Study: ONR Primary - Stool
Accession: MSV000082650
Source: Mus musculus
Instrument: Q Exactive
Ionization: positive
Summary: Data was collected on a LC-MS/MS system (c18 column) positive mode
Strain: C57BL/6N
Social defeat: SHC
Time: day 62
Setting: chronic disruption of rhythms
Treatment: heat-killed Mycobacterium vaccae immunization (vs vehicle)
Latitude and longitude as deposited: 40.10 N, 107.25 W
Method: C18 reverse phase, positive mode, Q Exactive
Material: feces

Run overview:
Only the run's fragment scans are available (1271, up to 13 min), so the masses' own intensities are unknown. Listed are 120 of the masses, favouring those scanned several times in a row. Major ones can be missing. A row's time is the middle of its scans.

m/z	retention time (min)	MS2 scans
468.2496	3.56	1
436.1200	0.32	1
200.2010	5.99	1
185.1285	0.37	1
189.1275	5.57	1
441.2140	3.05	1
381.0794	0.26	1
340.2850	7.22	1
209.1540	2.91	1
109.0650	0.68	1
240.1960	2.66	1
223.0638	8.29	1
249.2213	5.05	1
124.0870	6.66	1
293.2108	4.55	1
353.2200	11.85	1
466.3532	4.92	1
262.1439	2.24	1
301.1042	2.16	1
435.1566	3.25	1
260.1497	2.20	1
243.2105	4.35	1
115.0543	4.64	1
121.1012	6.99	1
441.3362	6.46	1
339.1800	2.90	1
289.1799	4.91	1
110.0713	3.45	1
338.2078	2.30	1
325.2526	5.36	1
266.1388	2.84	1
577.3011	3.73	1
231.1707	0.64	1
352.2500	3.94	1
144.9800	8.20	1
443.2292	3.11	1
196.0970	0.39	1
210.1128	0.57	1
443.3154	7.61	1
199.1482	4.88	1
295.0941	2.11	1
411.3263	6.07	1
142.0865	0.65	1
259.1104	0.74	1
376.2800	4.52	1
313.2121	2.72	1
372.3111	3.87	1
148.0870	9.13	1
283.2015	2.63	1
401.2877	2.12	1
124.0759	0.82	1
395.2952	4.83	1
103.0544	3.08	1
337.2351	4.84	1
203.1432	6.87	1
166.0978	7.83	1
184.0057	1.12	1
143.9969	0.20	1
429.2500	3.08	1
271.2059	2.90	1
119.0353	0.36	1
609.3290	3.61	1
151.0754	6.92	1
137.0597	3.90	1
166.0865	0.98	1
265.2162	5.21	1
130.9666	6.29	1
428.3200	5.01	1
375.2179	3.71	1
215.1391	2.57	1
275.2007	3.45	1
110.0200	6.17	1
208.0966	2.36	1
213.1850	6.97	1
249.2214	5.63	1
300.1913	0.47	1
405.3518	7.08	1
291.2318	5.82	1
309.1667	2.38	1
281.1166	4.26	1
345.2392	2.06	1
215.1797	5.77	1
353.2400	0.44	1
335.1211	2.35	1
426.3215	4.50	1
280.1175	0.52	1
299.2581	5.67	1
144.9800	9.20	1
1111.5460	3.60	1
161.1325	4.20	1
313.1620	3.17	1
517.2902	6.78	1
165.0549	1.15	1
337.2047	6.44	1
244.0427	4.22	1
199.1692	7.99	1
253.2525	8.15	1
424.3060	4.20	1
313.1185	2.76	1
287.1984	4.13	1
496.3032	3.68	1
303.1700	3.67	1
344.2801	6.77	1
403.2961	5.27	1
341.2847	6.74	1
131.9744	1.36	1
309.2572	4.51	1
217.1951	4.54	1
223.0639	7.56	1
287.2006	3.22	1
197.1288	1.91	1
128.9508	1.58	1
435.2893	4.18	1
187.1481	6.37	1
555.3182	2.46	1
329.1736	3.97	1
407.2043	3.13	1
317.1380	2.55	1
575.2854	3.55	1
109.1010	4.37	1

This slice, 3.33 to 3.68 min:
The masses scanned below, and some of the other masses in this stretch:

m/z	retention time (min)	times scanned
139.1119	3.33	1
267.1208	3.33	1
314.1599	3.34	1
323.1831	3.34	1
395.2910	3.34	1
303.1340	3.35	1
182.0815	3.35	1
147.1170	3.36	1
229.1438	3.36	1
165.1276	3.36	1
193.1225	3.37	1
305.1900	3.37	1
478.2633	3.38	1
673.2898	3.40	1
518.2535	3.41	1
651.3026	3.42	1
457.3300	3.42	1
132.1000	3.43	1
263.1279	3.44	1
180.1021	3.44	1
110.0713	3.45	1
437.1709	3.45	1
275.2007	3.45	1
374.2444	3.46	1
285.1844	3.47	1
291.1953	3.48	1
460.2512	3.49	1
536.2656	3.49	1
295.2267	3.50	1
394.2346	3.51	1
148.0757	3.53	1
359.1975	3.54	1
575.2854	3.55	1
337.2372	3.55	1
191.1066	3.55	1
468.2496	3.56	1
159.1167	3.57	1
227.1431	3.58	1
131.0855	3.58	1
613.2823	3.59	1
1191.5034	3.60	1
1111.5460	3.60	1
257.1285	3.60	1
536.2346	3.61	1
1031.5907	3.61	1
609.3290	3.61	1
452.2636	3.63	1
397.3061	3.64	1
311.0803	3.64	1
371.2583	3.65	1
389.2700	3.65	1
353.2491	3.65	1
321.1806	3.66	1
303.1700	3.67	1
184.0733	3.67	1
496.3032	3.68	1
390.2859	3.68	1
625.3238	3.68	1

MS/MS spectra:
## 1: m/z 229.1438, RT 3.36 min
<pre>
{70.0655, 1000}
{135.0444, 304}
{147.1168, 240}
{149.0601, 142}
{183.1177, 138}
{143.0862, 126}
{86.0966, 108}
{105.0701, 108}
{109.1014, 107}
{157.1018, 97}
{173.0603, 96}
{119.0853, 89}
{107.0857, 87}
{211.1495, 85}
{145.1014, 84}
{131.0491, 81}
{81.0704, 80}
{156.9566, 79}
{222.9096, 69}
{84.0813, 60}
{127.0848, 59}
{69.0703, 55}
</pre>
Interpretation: Fragments with one fitting formula: 109.1014 C8H13+, 107.0857 C8H11+, 86.0966 C5H12N+, 84.0813 C5H10N+, 81.0704 C6H9+, 70.0655 C4H8N+, 69.0703 C5H9+. Possible markers: 70.0655 (proline immonium). No confident formula. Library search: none.

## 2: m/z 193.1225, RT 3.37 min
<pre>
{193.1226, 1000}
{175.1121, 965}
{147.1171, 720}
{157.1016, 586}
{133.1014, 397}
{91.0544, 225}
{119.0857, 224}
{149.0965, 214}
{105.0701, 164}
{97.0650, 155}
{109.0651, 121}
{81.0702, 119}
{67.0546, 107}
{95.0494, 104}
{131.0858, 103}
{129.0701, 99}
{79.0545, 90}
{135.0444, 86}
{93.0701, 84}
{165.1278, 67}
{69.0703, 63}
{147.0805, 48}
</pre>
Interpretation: Composition C12H17O2+; not identified further. Estimated probability 1.00.
Fragment ions: 67.0546 = C5H7+; 69.0703 = C5H9+; 79.0545 = C6H7+; 81.0702 = C6H9+; 91.0544 = C7H7+; 93.0701 = C7H9+; 95.0494 = C6H7O+; 97.0650 = C6H9O+; 105.0701 = C8H9+; 109.0651 = C7H9O+; 119.0857 = C9H11+; 129.0701 = C10H9+; 131.0858 = C10H11+; 133.1014 = C10H13+; 135.0444 = C8H7O2+; 147.0805 = C10H11O+; 147.1171 = C11H15+; 149.0965 = C10H13O+; 157.1016 = C12H13+; 165.1278 = C11H17O+; 175.1121 = C12H15O+; 193.1226 = precursor

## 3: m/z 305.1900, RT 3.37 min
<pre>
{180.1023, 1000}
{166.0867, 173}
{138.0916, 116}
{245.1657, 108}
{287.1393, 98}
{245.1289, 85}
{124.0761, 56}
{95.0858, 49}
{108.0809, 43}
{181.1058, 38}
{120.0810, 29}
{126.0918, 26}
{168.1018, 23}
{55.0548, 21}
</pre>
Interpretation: No confident formula. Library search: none.

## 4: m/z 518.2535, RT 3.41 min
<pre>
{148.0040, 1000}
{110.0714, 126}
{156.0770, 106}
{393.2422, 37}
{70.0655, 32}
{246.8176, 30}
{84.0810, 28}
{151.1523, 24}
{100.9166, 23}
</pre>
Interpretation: Best ion formula, uncertain: C26H41NNaO6S+. Another ion of the same compound would help confirm this. Estimated probability 0.62.

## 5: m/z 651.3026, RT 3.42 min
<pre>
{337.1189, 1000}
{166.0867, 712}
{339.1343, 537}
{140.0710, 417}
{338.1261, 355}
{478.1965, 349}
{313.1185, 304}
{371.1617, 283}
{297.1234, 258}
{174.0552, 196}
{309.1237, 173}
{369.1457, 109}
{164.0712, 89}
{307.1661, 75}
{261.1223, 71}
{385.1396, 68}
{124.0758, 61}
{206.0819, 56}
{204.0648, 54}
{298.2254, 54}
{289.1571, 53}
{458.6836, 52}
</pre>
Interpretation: C34H43N4O9+; most likely C34H42N4O9 as [M+H]+. No structure assigned. Estimated probability 0.86.
Fragment ions: 124.0758 = C7H10NO+; 140.0710 = C7H10NO2+; 164.0712 = C9H10NO2+; 166.0867 = C9H12NO2+; 174.0552 = C10H8NO2+; 206.0819 = C11H12NO3+; 297.1234 = C17H17N2O3+; 307.1661 = C16H23N2O4+; 309.1237 = C18H17N2O3+; 313.1185 = C17H17N2O4+; 337.1189 = C19H17N2O4+; 338.1261 = C19H18N2O4+•; 339.1343 = C19H19N2O4+; 369.1457 = C20H21N2O5+; 371.1617 = C20H23N2O5+; 385.1396 = C20H21N2O6+; 478.1965 = C26H28N3O6+

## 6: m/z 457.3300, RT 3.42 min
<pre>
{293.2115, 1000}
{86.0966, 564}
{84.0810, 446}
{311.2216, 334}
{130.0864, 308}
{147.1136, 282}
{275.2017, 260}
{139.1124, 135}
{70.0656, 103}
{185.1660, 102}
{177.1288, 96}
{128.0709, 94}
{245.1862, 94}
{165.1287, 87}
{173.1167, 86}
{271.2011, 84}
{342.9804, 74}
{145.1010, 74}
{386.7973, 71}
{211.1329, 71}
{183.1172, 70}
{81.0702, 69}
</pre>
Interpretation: Fragments with one fitting formula: 147.1136 C6H15N2O2+, 145.1010 C11H13+, 139.1124 C9H15O+, 130.0864 C6H12NO2+, 128.0709 C6H10NO2+, 86.0966 C5H12N+, 84.0810 C5H10N+, 81.0702 C6H9+, 70.0656 C4H8N+. Possible markers: 86.0966 (leucine or isoleucine immonium), 84.0810 (lysine or pipecolate immonium). No confident formula. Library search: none.

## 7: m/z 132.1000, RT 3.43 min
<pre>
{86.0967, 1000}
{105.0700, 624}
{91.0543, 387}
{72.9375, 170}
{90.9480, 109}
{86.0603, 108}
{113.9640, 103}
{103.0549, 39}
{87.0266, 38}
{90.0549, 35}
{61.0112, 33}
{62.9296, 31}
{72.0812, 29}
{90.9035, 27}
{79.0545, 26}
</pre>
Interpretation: C6H14NO2+; most likely C6H13NO2 as [M+H]+. No structure assigned.

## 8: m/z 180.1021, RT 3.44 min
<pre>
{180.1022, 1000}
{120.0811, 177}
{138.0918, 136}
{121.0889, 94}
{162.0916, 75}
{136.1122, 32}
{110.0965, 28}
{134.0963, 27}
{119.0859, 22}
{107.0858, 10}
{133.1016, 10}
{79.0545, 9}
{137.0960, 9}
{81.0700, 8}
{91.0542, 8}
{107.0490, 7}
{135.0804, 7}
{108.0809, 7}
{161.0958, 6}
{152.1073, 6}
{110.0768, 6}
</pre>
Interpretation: Composition C10H14NO2+; not identified further. Estimated probability 0.99.
Fragment ions: 79.0545 = C6H7+; 81.0700 = C6H9+; 91.0542 = C7H7+; 107.0858 = C8H11+; 110.0965 = C7H12N+; 119.0859 = C9H11+; 120.0811 = C8H10N+; 121.0889 = C8H11N+•; 134.0963 = C9H12N+; 136.1122 = C9H14N+; 137.0960 = C9H13O+; 138.0918 = C8H12NO+; 162.0916 = C10H12NO+; 180.1022 = precursor

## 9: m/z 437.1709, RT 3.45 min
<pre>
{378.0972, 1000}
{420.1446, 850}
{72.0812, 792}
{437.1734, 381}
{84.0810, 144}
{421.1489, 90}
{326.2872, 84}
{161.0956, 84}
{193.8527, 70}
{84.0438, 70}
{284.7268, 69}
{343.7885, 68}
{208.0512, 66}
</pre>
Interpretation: Best ion formula, uncertain: C24H25N2O6+. Estimated probability 0.82.
Fragment ions: 72.0812 = C4H10N+; 84.0438 = C4H6NO+; 84.0810 = C5H10N+; 161.0956 = C11H13O+; 378.0972 = C21H16NO6+; 420.1446 = C24H22NO6+; 437.1734 = precursor

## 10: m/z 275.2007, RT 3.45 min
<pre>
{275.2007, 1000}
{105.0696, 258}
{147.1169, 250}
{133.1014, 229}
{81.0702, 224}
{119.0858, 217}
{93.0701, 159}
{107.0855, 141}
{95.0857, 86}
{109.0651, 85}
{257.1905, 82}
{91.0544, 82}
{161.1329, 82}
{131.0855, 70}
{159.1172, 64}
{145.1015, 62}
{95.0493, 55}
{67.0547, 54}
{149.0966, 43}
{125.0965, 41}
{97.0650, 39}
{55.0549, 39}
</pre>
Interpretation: Composition C18H27O2+; not identified further. Estimated probability 1.00.
Fragment ions: 55.0549 = C4H7+; 67.0547 = C5H7+; 81.0702 = C6H9+; 91.0544 = C7H7+; 93.0701 = C7H9+; 95.0493 = C6H7O+; 95.0857 = C7H11+; 97.0650 = C6H9O+; 105.0696 = C8H9+; 107.0855 = C8H11+; 109.0651 = C7H9O+; 119.0858 = C9H11+; 125.0965 = C8H13O+; 131.0855 = C10H11+; 133.1014 = C10H13+; 145.1015 = C11H13+; 147.1169 = C11H15+; 149.0966 = C10H13O+; 159.1172 = C12H15+; 161.1329 = C12H17+; 257.1905 = C18H25O+; 275.2007 = precursor

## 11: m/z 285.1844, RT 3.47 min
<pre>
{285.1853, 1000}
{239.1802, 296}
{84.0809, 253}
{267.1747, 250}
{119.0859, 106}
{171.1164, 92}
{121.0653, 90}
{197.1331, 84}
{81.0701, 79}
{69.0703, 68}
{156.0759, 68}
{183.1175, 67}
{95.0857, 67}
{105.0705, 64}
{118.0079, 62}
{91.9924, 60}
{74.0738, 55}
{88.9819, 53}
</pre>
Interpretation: Neutral losses: H2O to 267.1747, CH2O2 to 239.1802. Fragments with one fitting formula: 121.0653 C8H9O+, 119.0859 C9H11+, 105.0705 C8H9+, 95.0857 C7H11+, 84.0809 C5H10N+, 81.0701 C6H9+, 69.0703 C5H9+. Possible markers: 84.0809 (lysine or pipecolate immonium). No confident formula. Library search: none.

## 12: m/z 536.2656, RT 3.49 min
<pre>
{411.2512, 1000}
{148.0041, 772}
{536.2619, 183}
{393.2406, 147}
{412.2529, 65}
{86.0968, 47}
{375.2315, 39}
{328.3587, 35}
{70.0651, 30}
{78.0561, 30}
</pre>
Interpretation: Likely CC(CCC(=O)NCCS(=O)(=O)O)C1CCC2C3C(O)CC4CC(=O)CCC4(C)C3CC(O)C12C or a close isomer (C26H43NO7S, [M+Na]+). Estimated probability 0.78.
Fragment ions: 86.0968 = C5H12N+; 411.2512 = C24H36NaO4+; 536.2619 = precursor
Ranked candidates for C26H43NO7S [M+Na]+: CC(CCC(=O)NCCS(=O)(=O)O)C1CCC2C3C(O)CC4CC(=O)CCC4(C)C3CC(O)C12C, p=29%; other, p=71%

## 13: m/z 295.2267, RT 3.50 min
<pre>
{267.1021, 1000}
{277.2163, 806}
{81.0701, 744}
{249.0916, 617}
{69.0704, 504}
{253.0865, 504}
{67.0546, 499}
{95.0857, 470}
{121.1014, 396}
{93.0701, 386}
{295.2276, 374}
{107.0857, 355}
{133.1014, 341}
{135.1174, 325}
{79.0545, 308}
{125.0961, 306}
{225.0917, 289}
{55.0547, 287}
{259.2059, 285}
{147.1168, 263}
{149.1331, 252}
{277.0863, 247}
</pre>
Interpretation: Composition C18H31O3+; not identified further. Estimated probability 1.00.
Fragment ions: 55.0547 = C4H7+; 67.0546 = C5H7+; 69.0704 = C5H9+; 79.0545 = C6H7+; 81.0701 = C6H9+; 93.0701 = C7H9+; 95.0857 = C7H11+; 107.0857 = C8H11+; 121.1014 = C9H13+; 125.0961 = C8H13O+; 133.1014 = C10H13+; 135.1174 = C10H15+; 147.1168 = C11H15+; 149.1331 = C11H17+; 259.2059 = C18H27O+; 277.2163 = C18H29O2+; 295.2276 = precursor

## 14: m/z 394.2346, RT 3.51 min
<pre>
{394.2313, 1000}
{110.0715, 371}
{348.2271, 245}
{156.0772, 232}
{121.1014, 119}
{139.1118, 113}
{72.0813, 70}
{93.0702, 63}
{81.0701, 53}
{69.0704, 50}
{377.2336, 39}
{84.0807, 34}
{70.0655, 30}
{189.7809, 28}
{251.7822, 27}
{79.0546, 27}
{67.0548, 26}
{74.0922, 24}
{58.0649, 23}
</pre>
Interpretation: Fragments with one fitting formula: 156.0772 C6H10N3O2+, 139.1118 C9H15O+, 121.1014 C9H13+, 110.0715 C5H8N3+, 93.0702 C7H9+, 84.0807 C5H10N+, 81.0701 C6H9+, 79.0546 C6H7+, 72.0813 C4H10N+, 70.0655 C4H8N+, 69.0704 C5H9+, 67.0548 C5H7+, 58.0649 C3H8N+. Possible markers: 110.0715 (histidine immonium). No confident formula. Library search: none.

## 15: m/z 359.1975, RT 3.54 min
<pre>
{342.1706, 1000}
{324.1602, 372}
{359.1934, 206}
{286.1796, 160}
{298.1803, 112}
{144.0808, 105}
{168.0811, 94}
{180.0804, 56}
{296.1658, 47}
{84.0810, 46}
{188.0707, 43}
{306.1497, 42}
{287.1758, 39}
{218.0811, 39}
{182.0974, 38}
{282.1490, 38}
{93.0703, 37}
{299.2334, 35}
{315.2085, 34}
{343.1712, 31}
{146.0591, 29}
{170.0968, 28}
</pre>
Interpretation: C20H27N2O4+; most likely C20H26N2O4 as [M+H]+. No structure assigned. Estimated probability 0.87.
Fragment ions: 84.0810 = C5H10N+; 144.0808 = C10H10N+; 168.0811 = C12H10N+; 180.0804 = C13H10N+; 188.0707 = C11H10NO2+; 286.1796 = C18H24NO2+; 296.1658 = C19H22NO2+; 298.1803 = C19H24NO2+; 306.1497 = C20H20NO2+; 324.1602 = C20H22NO3+; 342.1706 = C20H24NO4+; 359.1934 = precursor
Ranked candidates for C20H26N2O4 [M+H]+: O=C(O)CCCCCCCC1NC(C(=O)O)Cc2c1[nH]c1ccccc21 (in silico), p=17%; other, p=83%

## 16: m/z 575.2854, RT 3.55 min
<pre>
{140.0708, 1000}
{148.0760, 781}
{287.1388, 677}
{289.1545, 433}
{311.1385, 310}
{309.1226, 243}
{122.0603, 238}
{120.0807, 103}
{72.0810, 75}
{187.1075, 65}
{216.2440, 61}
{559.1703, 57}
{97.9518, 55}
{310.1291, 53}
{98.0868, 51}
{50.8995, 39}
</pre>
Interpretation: Fragments with one fitting formula: 140.0708 C7H10NO2+, 122.0603 C7H8NO+, 120.0807 C8H10N+, 72.0810 C4H10N+. No confident formula. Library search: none.

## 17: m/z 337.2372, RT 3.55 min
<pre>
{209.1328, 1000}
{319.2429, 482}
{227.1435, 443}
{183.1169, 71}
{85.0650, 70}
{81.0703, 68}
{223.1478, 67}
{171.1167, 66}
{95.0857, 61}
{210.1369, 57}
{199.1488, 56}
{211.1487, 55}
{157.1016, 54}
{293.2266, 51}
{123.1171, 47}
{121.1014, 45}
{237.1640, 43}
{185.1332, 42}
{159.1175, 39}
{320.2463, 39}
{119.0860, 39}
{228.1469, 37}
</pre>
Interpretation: Fragments with one fitting formula: 95.0857 C7H11+, 85.0650 C5H9O+, 81.0703 C6H9+. No confident formula. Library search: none.

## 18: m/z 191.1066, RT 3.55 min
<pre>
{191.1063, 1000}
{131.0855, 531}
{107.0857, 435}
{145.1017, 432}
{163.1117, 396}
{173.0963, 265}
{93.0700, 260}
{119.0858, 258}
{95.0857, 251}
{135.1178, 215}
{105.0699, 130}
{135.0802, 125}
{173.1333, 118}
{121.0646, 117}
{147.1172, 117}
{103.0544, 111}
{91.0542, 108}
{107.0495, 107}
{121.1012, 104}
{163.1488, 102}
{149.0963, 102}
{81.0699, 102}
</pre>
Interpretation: Composition C12H15O2+; not identified further. Estimated probability 1.00.
Fragment ions: 81.0699 = C6H9+; 91.0542 = C7H7+; 93.0700 = C7H9+; 95.0857 = C7H11+; 103.0544 = C8H7+; 105.0699 = C8H9+; 107.0495 = C7H7O+; 107.0857 = C8H11+; 119.0858 = C9H11+; 121.0646 = C8H9O+; 121.1012 = C9H13+; 131.0855 = C10H11+; 135.0802 = C9H11O+; 135.1178 = C10H15+; 145.1017 = C11H13+; 147.1172 = C11H15+; 149.0963 = C10H13O+; 163.1117 = C11H15O+; 173.0963 = C12H13O+; 191.1063 = precursor

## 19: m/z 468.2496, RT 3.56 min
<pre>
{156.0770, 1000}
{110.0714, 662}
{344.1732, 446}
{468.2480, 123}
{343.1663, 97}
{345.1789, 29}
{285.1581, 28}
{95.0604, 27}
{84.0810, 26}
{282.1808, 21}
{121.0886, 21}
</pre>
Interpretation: Best ion formula, uncertain: C26H34N3O5+. The call may need more than this one scan. Estimated probability 0.69.
Fragment ions: 110.0714 = C5H8N3+; 156.0770 = C6H10N3O2+; 343.1663 = C19H23N2O4+; 344.1732 = C19H24N2O4+•; 468.2480 = precursor

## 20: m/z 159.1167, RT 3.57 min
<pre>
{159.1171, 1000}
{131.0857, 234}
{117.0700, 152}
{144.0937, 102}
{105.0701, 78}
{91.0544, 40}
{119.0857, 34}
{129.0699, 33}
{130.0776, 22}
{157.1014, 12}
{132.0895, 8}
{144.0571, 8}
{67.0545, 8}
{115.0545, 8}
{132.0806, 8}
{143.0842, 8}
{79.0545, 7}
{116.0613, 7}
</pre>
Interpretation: Composition C12H15+; not identified further. Estimated probability 1.00.
Fragment ions: 91.0544 = C7H7+; 105.0701 = C8H9+; 117.0700 = C9H9+; 119.0857 = C9H11+; 129.0699 = C10H9+; 131.0857 = C10H11+; 144.0937 = C11H12+•; 159.1171 = precursor

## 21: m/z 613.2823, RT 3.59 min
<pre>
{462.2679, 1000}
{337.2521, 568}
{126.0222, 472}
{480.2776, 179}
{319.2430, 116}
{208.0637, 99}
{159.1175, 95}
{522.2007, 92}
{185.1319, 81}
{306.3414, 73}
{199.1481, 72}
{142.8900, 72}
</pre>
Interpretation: Composition C26H49N2O10S2+; not identified further. Estimated probability 0.99. Class: Steroids and steroid derivatives.
Fragment ions: 126.0222 = C2H8NO3S+; 159.1175 = C12H15+; 185.1319 = C14H17+; 199.1481 = C15H19+; 208.0637 = C7H14NO4S+

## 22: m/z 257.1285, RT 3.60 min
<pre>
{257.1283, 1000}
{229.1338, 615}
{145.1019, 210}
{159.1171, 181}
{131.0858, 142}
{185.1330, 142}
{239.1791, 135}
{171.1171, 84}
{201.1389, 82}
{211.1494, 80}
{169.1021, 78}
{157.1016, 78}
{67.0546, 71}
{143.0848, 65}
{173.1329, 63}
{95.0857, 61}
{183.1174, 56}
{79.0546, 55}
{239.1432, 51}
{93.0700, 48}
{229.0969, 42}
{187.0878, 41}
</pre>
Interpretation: Best ion formula, uncertain: C15H17N2O2+. Estimated probability 0.88.
Fragment ions: 67.0546 = C5H7+; 79.0546 = C6H7+; 93.0700 = C7H9+; 95.0857 = C7H11+; 131.0858 = C10H11+; 143.0848 = C11H11+; 145.1019 = C11H13+; 157.1016 = C12H13+; 159.1171 = C12H15+; 169.1021 = C13H13+; 171.1171 = C13H15+; 173.1329 = C13H17+; 183.1174 = C14H15+; 185.1330 = C14H17+; 187.0878 = C11H11N2O+; 201.1389 = C13H17N2+; 229.0969 = C13H13N2O2+; 229.1338 = C14H17N2O+; 257.1283 = precursor

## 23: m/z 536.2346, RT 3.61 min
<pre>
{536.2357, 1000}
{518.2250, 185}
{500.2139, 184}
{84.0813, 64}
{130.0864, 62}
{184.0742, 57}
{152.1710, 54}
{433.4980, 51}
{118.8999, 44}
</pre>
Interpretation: Neutral losses: H2O to 518.2250, 2 H2O to 500.2139. Fragments with one fitting formula: 130.0864 C6H12NO2+, 84.0813 C5H10N+. Possible markers: 84.0813 (lysine or pipecolate immonium). No confident formula. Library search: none.

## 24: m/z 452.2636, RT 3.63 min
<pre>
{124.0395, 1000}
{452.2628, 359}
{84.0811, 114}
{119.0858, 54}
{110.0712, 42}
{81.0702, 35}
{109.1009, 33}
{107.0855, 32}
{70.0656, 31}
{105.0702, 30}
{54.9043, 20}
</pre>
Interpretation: Fragments with one fitting formula: 124.0395 C6H6NO2+, 119.0858 C9H11+, 84.0811 C5H10N+. Candidate ion formulas, none certain: C24H38NO7+, score 0.50. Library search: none.

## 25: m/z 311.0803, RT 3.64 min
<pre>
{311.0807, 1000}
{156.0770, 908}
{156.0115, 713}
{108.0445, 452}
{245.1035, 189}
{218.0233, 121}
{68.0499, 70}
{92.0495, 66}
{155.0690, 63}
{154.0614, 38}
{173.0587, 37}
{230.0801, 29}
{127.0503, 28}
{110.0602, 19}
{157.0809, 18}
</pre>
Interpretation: Neutral formula C12H14N4O4S ([M+H]+); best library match Sulfadimethoxine, SMILES COc1cc(NS(=O)(=O)c2ccc(N)cc2)nc(OC)n1.
Fragment ions: 92.0495 = C6H6N+ (piece *c1ccc(N)cc1); 108.0445 = C6H6NO+; 110.0602 = C6H8NO+; 127.0503 = C5H7N2O2+; 154.0614 = C6H8N3O2+ (piece *Nc1cc(OC)nc(OC)n1); 156.0115 = C6H6NO2S+ (piece *S(=O)(=O)c1ccc(N)cc1); 156.0770 = C6H10N3O2+ (piece *Nc1cc(OC)nc(OC)n1); 218.0233 = C6H8N3O4S+ (piece *S(=O)(=O)Nc1cc(OC)nc(OC)n1); 245.1035 = C12H13N4O2+; 311.0807 = precursor

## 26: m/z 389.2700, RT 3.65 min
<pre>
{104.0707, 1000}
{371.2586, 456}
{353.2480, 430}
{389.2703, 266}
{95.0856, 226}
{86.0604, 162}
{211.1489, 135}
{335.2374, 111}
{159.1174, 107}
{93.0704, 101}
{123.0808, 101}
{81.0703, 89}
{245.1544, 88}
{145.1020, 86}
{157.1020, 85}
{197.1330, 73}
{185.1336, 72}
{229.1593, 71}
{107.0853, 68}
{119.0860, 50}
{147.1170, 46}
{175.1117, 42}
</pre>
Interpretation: Best ion formula, uncertain: C24H37O4+. Estimated probability 0.76. Class: Steroids and steroid derivatives.
Fragment ions: 81.0703 = C6H9+; 93.0704 = C7H9+; 95.0856 = C7H11+; 107.0853 = C8H11+; 119.0860 = C9H11+; 123.0808 = C8H11O+; 145.1020 = C11H13+; 147.1170 = C11H15+; 157.1020 = C12H13+; 159.1174 = C12H15+; 175.1117 = C12H15O+; 185.1336 = C14H17+; 197.1330 = C15H17+; 211.1489 = C16H19+; 229.1593 = C16H21O+; 245.1544 = C16H21O2+; 335.2374 = C24H31O+; 353.2480 = C24H33O2+; 371.2586 = C24H35O3+; 389.2703 = precursor

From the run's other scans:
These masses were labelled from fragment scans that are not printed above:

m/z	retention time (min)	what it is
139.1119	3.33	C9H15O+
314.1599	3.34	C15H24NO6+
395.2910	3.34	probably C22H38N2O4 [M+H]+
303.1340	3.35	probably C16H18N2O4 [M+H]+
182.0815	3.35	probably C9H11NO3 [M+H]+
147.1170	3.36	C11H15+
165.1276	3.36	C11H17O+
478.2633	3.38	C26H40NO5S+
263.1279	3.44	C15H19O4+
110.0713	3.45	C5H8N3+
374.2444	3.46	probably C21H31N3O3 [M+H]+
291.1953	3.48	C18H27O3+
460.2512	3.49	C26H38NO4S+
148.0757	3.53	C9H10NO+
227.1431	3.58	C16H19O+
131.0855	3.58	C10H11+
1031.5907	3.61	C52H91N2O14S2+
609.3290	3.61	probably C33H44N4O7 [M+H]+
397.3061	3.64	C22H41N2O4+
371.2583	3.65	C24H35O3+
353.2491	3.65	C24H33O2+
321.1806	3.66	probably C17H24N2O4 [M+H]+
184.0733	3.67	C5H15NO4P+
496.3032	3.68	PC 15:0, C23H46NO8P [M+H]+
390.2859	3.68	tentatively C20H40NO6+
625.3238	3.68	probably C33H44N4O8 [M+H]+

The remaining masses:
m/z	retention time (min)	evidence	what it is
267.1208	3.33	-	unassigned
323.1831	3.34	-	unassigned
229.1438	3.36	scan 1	unassigned
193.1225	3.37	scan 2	C12H17O2+
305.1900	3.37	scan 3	unassigned
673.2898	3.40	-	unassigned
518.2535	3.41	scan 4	tentatively C26H41NNaO6S+
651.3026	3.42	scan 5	probably C34H42N4O9 [M+H]+
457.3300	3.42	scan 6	unassigned
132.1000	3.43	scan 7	probably C6H13NO2 [M+H]+
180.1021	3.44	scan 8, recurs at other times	C10H14NO2+ (perhaps background, or a peak's tail)
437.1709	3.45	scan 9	tentatively C24H25N2O6+
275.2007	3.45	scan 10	C18H27O2+
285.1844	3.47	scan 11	unassigned
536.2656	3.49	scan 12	likely CC(CCC(=O)NCCS(=O)(=O)O)C1CCC2C3C(O)CC4CC(=O)CCC4(C)C3CC(O)C12C or an isomer, C26H43NO7S [M+Na]+
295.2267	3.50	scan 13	C18H31O3+
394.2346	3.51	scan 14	unassigned
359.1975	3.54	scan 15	probably C20H26N2O4 [M+H]+
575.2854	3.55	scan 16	unassigned
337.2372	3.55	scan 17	unassigned
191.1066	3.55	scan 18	C12H15O2+
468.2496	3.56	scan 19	tentatively C26H34N3O5+
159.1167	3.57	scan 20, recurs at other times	C12H15+ (perhaps background, or a peak's tail)
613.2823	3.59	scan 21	C26H49N2O10S2+
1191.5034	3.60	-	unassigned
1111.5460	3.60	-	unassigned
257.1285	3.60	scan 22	tentatively C15H17N2O2+
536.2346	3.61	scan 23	unassigned
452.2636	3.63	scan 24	unassigned
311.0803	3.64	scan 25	putatively Sulfadimethoxine, C12H14N4O4S [M+H]+, often an added standard
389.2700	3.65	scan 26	tentatively C24H37O4+
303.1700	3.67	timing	probably [M+H-H2O]+ of the molecule that gives 321.1806 (C17H24N2O4)

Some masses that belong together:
- At 3.66 min, 2 masses probably come from one molecule, C17H24N2O4: 321.1806 [M+H]+ and 303.1700 [M+H-H2O]+.